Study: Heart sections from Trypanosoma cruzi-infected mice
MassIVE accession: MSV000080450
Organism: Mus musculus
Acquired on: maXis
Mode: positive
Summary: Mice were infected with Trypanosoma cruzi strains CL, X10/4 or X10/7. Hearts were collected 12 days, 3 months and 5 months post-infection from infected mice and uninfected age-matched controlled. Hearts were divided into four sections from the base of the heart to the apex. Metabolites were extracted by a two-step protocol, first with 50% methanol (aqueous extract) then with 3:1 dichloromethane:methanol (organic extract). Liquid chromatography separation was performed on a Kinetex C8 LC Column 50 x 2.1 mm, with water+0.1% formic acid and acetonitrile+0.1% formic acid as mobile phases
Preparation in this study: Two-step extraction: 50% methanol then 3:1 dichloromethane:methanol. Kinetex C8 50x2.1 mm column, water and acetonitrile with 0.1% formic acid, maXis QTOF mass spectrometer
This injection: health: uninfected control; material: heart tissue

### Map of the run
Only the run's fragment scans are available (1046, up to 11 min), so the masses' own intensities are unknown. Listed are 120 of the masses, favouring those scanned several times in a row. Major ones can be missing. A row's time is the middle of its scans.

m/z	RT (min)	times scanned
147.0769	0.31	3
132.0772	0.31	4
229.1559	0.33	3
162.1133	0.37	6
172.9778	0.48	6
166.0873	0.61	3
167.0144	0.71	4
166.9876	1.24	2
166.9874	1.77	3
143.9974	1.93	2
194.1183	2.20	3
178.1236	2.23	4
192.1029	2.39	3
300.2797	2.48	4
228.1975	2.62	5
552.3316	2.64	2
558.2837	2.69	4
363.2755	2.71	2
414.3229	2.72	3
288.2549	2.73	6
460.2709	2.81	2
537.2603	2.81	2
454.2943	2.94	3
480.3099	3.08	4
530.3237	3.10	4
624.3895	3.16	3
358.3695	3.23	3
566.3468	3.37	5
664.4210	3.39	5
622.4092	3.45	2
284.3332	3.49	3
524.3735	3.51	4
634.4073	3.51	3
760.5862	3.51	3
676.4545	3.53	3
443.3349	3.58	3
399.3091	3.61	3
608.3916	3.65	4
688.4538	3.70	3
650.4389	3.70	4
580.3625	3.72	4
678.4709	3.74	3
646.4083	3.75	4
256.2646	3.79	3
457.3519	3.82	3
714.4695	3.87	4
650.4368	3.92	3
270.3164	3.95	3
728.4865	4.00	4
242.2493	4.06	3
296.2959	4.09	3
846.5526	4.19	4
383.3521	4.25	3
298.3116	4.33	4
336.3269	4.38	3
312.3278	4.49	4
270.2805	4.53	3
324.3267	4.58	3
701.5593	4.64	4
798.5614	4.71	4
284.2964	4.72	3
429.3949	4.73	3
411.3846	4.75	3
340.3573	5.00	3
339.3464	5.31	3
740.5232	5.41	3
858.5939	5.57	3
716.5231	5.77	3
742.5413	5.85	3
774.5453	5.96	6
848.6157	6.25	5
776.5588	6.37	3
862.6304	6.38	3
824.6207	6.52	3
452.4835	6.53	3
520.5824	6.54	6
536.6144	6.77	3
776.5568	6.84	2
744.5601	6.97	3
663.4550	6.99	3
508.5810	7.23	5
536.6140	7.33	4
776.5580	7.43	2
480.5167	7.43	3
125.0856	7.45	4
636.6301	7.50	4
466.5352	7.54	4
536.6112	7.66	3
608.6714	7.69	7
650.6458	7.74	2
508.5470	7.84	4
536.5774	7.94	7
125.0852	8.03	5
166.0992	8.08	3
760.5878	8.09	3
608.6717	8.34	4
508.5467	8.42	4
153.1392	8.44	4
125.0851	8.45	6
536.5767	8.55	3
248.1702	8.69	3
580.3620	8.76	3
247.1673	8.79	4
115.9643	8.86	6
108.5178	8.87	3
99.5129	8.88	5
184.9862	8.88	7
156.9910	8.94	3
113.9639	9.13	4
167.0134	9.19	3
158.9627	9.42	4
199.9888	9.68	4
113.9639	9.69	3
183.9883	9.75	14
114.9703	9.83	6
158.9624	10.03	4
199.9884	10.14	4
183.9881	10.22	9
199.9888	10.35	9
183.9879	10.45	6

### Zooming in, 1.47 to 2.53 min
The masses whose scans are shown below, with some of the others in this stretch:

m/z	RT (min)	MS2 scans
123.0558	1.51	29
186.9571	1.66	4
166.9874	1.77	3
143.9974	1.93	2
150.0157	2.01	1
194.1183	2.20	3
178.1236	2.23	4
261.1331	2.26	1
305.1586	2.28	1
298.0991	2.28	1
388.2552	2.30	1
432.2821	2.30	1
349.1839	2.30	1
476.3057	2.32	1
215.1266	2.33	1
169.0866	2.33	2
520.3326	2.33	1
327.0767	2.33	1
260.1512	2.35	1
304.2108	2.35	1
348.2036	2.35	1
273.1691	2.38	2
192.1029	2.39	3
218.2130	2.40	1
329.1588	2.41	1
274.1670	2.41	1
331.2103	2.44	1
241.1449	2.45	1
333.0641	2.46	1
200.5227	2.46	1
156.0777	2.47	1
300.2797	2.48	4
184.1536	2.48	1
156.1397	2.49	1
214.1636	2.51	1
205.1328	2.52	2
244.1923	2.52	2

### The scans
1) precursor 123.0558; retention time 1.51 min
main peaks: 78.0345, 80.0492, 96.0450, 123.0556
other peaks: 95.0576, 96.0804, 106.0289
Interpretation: Likely Nicotinamide, NC(=O)c1cccnc1 (C6H6N2O, [M+H]+). Class: Pyridines and derivatives.
Peak assignments:
- 78.0345 C5H4N+ (loss of CH3NO)
- 80.0492 C5H6N+ (loss of HNCO)
- 96.0450 C5H6NO+ (loss of HCN)
- 123.0556 C6H7N2O+ (precursor)
Possible structures for C6H6N2O [M+H]+ (probability):
- Nicotinamide, NC(=O)c1cccnc1, p=0.89
- other, p=0.11

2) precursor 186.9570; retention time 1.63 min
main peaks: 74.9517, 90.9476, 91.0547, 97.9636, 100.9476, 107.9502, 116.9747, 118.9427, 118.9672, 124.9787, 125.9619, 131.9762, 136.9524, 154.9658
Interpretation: Likely inorganic or metal-containing ion. A better scan would help confirm this.

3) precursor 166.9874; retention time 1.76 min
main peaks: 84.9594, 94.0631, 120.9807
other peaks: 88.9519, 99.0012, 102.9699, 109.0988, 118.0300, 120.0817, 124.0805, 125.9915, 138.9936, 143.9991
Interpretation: Likely inorganic or metal-containing ion.

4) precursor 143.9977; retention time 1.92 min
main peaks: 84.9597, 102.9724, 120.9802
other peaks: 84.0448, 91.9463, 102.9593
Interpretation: Reads as calcium adduct ion (CaC4H5N2Na+).

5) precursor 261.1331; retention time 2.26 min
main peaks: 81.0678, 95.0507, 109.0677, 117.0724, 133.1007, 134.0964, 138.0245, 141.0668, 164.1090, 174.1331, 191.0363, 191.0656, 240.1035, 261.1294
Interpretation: Small ions: 134.0964 C9H12N+, 95.0507 C6H7O+.

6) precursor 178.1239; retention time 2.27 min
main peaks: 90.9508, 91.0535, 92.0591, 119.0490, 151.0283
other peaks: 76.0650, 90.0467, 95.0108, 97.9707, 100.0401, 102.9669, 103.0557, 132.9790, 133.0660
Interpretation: Composition C11H16NO+; not identified further. A better scan would help confirm this.
Peak assignments:
- 91.0535 C7H7+ (loss of C4H9NO)
- 103.0557 C8H7+ (loss of C3H9NO)
- 119.0490 C8H7O+ (loss of C3H9N)
- 133.0660 C9H9O+ (loss of C2H7N)
Possible structures for C11H16NO [M]+ (probability):
- (2-formylphenyl)methyl-trimethylazanium, C[N+](C)(C)Cc1ccccc1C=O, p=0.31
- (4-formylphenyl)methyl-trimethylazanium, C[N+](C)(C)Cc1ccc(C=O)cc1, p=0.20
- trimethyl-(2-oxo-1-phenylethyl)azanium, C[N+](C)(C)C(C=O)c1ccccc1, p=0.04
- trimethyl(phenacyl)azanium, C[N+](C)(C)CC(=O)c1ccccc1, p=0.04
- other, p=0.41

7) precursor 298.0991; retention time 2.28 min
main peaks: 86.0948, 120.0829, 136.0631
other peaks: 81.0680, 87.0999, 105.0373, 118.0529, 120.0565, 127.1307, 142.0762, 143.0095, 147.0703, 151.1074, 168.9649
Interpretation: Tentatively 5'-methylthioadenosine, CSCC1OC(n2cnc3c(N)ncnc32)C(O)C1O or a related isomer (C11H15N5O3S, [M+H]+). A better scan would help confirm this.
Peak assignments:
- 105.0373 C4H9OS+
- 120.0565 C6H6N3+
- 147.0703 C4H11N4S+
Possible structures for C11H15N5O3S [M+H]+ (probability):
- 5'-methylthioadenosine, CSCC1OC(n2cnc3c(N)ncnc32)C(O)C1O, p=0.37
- CC1(n2cnc3c(N)ncnc32)OC(CO)C(O)C1S, p=0.03
- other, p=0.60

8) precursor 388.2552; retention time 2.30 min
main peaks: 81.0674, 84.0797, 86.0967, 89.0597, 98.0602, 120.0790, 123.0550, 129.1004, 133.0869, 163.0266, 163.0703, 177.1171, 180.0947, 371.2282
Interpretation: Precursor loses NH3 to 371.2282. Small ions: 89.0597 C4H9O2+, 86.0967 C5H12N+, 84.0797 C5H10N+.

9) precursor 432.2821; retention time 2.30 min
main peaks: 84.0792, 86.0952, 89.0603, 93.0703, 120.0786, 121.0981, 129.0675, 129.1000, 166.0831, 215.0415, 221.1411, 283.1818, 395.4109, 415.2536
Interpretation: Precursor loses NH3 to 415.2536. Small ions: 93.0703 C7H9+, 89.0603 C4H9O2+, 86.0952 C5H12N+.

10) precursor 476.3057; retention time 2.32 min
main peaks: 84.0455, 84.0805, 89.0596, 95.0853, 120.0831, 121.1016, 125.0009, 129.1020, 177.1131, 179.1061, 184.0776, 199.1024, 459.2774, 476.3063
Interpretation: Best ion formula, uncertain: C20H46NO11+.

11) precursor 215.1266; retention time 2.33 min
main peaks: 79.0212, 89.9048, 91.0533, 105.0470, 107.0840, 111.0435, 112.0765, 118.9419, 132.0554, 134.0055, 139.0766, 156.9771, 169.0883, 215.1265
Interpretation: Unknown.

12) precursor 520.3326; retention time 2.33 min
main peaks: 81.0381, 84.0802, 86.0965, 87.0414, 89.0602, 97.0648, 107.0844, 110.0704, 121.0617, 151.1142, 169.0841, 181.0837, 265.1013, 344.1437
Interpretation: Best ion formula, uncertain: C22H50NO12+. A better scan would help confirm this.

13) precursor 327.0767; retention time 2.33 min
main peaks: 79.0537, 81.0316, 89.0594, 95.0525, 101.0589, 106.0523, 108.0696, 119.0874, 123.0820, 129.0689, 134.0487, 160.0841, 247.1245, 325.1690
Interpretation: Small ions: 123.0820 C8H11O+, 89.0594 C4H9O2+.

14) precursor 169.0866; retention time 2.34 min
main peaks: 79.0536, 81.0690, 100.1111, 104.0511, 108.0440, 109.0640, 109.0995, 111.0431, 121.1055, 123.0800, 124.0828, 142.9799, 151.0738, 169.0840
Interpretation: Ion C9H13O3+, likely [M+H]+ of C9H12O3; structure open.
Peak assignments:
- 79.0536 C6H7+ (loss of C3H6O3)
- 81.0690 C6H9+ (loss of C3H4O3)
- 109.0640 C7H9O+ (loss of C2H4O2)
- 111.0431 C6H7O2+ (loss of C3H6O)
- 123.0800 C8H11O+ (loss of CH2O2)
- 169.0840 C9H13O3+ (precursor)

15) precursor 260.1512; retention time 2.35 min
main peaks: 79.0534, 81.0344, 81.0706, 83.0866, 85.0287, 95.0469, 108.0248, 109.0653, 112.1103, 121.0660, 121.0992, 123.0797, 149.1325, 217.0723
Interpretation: Small ions: 149.1325 C11H17+, 85.0287 C4H5O2+, 83.0866 C6H11+, 81.0706 C6H9+.

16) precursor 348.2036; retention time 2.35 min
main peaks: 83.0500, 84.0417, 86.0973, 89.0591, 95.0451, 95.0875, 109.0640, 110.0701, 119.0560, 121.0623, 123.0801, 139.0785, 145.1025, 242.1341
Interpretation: Small ions: 89.0591 C4H9O2+, 86.0973 C5H12N+.

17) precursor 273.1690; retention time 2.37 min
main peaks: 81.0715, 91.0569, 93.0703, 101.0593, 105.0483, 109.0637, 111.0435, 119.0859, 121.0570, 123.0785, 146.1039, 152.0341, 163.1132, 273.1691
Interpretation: Small ions: 119.0859 C9H11+, 93.0703 C7H9+.

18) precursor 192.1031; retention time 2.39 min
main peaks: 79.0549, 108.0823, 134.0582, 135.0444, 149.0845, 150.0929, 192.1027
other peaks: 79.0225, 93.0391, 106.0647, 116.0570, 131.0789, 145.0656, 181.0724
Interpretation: Best ion formula, uncertain: C11H14NO2+.
Peak assignments:
- 79.0549 C6H7+
- 106.0647 C7H8N+ (loss of C4H6O2)
- 108.0823 C7H10N+ (loss of C4H4O2)
- 135.0444 C8H7O2+ (loss of C3H7N)
- 145.0656 C10H9O+ (loss of CH5NO)
- 150.0929 C9H12NO+ (loss of C2H2O)
- 192.1027 C11H14NO2+ (precursor)

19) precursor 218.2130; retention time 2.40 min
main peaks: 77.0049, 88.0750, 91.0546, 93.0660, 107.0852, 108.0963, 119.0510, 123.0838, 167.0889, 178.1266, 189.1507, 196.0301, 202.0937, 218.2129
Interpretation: Not annotated.

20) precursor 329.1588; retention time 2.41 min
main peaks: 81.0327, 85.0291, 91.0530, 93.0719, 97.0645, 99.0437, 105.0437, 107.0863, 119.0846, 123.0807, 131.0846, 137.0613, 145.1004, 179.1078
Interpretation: Best ion formula, uncertain: C16H25O7+.
Peak assignments:
- 81.0327 C5H5O+
- 85.0291 C4H5O2+
- 91.0530 C7H7+
- 97.0645 C6H9O+
- 99.0437 C5H7O2+
- 107.0863 C8H11+
- 119.0846 C9H11+
- 123.0807 C8H11O+
- 131.0846 C10H11+
- 145.1004 C11H13+
- 179.1078 C11H15O2+

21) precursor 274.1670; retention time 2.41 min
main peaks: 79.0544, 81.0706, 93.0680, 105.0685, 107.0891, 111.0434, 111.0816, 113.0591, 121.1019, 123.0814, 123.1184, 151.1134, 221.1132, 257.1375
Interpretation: Small ions: 123.1184 C9H15+, 121.1019 C9H13+, 111.0816 C7H11O+, 81.0706 C6H9+, 79.0544 C6H7+.

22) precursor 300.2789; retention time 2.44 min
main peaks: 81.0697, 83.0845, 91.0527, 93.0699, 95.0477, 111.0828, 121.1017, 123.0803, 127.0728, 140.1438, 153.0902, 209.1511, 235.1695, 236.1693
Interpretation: Small ions: 93.0699 C7H9+, 83.0845 C6H11+.

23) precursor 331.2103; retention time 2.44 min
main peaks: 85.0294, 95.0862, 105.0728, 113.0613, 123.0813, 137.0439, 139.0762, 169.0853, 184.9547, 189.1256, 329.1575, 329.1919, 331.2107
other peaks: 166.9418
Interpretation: Small ions: 113.0613 C6H9O2+, 95.0862 C7H11+, 85.0294 C4H5O2+.

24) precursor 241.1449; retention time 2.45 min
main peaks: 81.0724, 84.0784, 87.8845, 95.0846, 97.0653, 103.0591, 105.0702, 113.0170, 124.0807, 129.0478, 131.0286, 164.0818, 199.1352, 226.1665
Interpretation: Precursor loses C2H2O to 199.1352. Small ions: 105.0702 C8H9+.

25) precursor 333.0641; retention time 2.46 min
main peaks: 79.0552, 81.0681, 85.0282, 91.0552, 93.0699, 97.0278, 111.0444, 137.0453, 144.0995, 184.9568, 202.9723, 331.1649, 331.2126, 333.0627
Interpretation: Likely Sulfadimethoxine, COc1cc(NS(=O)(=O)c2ccc(N)cc2)nc(OC)n1 or a close isomer (C12H14N4O4S, [M+Na]+). This ion alone may not settle the call.
Peak assignments:
- 79.0552 C6H7+
- 85.0282 C4H5O2+
- 91.0552 C7H7+
- 93.0699 C7H9+
- 97.0278 C5H5O2+
- 111.0444 C6H7O2+
- 137.0453 C5H5N4O+
- 333.0627 C12H14N4NaO4S+ (precursor)

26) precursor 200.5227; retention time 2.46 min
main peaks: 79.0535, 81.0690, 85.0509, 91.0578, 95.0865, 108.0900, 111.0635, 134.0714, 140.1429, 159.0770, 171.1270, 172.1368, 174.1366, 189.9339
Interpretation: Unknown.

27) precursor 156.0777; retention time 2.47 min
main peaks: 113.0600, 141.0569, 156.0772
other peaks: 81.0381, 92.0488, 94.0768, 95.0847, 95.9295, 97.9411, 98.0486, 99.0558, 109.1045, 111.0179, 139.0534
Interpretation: Composition C6H10N3O2+; not identified further. A better scan would help confirm this.

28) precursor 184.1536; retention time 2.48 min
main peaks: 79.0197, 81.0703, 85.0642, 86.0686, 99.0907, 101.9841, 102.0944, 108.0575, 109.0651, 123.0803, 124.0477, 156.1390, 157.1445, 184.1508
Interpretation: Small ions: 99.0907 C5H11N2+.

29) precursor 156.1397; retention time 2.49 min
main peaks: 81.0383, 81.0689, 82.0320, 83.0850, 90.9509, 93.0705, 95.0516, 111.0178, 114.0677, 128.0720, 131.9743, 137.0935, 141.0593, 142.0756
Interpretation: Best ion formula, uncertain: C9H18NO+. A better scan would help confirm this. Much of the strong signal is not assigned to this ion.

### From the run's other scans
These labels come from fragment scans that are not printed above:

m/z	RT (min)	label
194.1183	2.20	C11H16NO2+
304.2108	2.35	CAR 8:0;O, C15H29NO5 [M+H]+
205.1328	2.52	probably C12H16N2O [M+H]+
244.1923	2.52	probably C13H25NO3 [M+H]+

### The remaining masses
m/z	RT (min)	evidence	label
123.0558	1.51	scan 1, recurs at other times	likely Nicotinamide, C6H6N2O [M+H]+ (perhaps background, or a peak's tail)
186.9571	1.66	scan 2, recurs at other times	probably an inorganic or metal-containing ion (perhaps background, or a peak's tail)
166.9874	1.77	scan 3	probably an inorganic or metal-containing ion
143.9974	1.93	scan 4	probably a calcium adduct ion
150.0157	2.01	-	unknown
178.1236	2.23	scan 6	probably C11H16NO+
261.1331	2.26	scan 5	unknown
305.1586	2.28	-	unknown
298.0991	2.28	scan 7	tentatively 5'-methylthioadenosine or an isomer, C11H15N5O3S [M+H]+
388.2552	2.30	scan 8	unknown
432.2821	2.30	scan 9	unknown
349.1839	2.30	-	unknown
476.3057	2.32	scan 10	tentatively C20H46NO11+
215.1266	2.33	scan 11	unknown
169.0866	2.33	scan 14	probably C9H12O3 [M+H]+
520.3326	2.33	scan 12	tentatively C22H50NO12+
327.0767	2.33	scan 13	unknown
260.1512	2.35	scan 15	unknown
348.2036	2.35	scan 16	unknown
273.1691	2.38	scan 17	unknown
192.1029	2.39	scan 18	tentatively C11H14NO2+
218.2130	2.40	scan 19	unknown
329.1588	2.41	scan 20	tentatively C16H25O7+
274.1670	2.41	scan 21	unknown
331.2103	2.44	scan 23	unknown
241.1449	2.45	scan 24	unknown
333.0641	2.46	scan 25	likely Sulfadimethoxine or an isomer, C12H14N4O4S [M+Na]+, often an added standard
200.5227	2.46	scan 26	unknown
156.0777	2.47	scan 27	probably C6H10N3O2+
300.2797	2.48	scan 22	unknown
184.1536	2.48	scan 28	unknown
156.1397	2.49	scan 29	tentatively C9H18NO+ (the spectrum may be mixed)
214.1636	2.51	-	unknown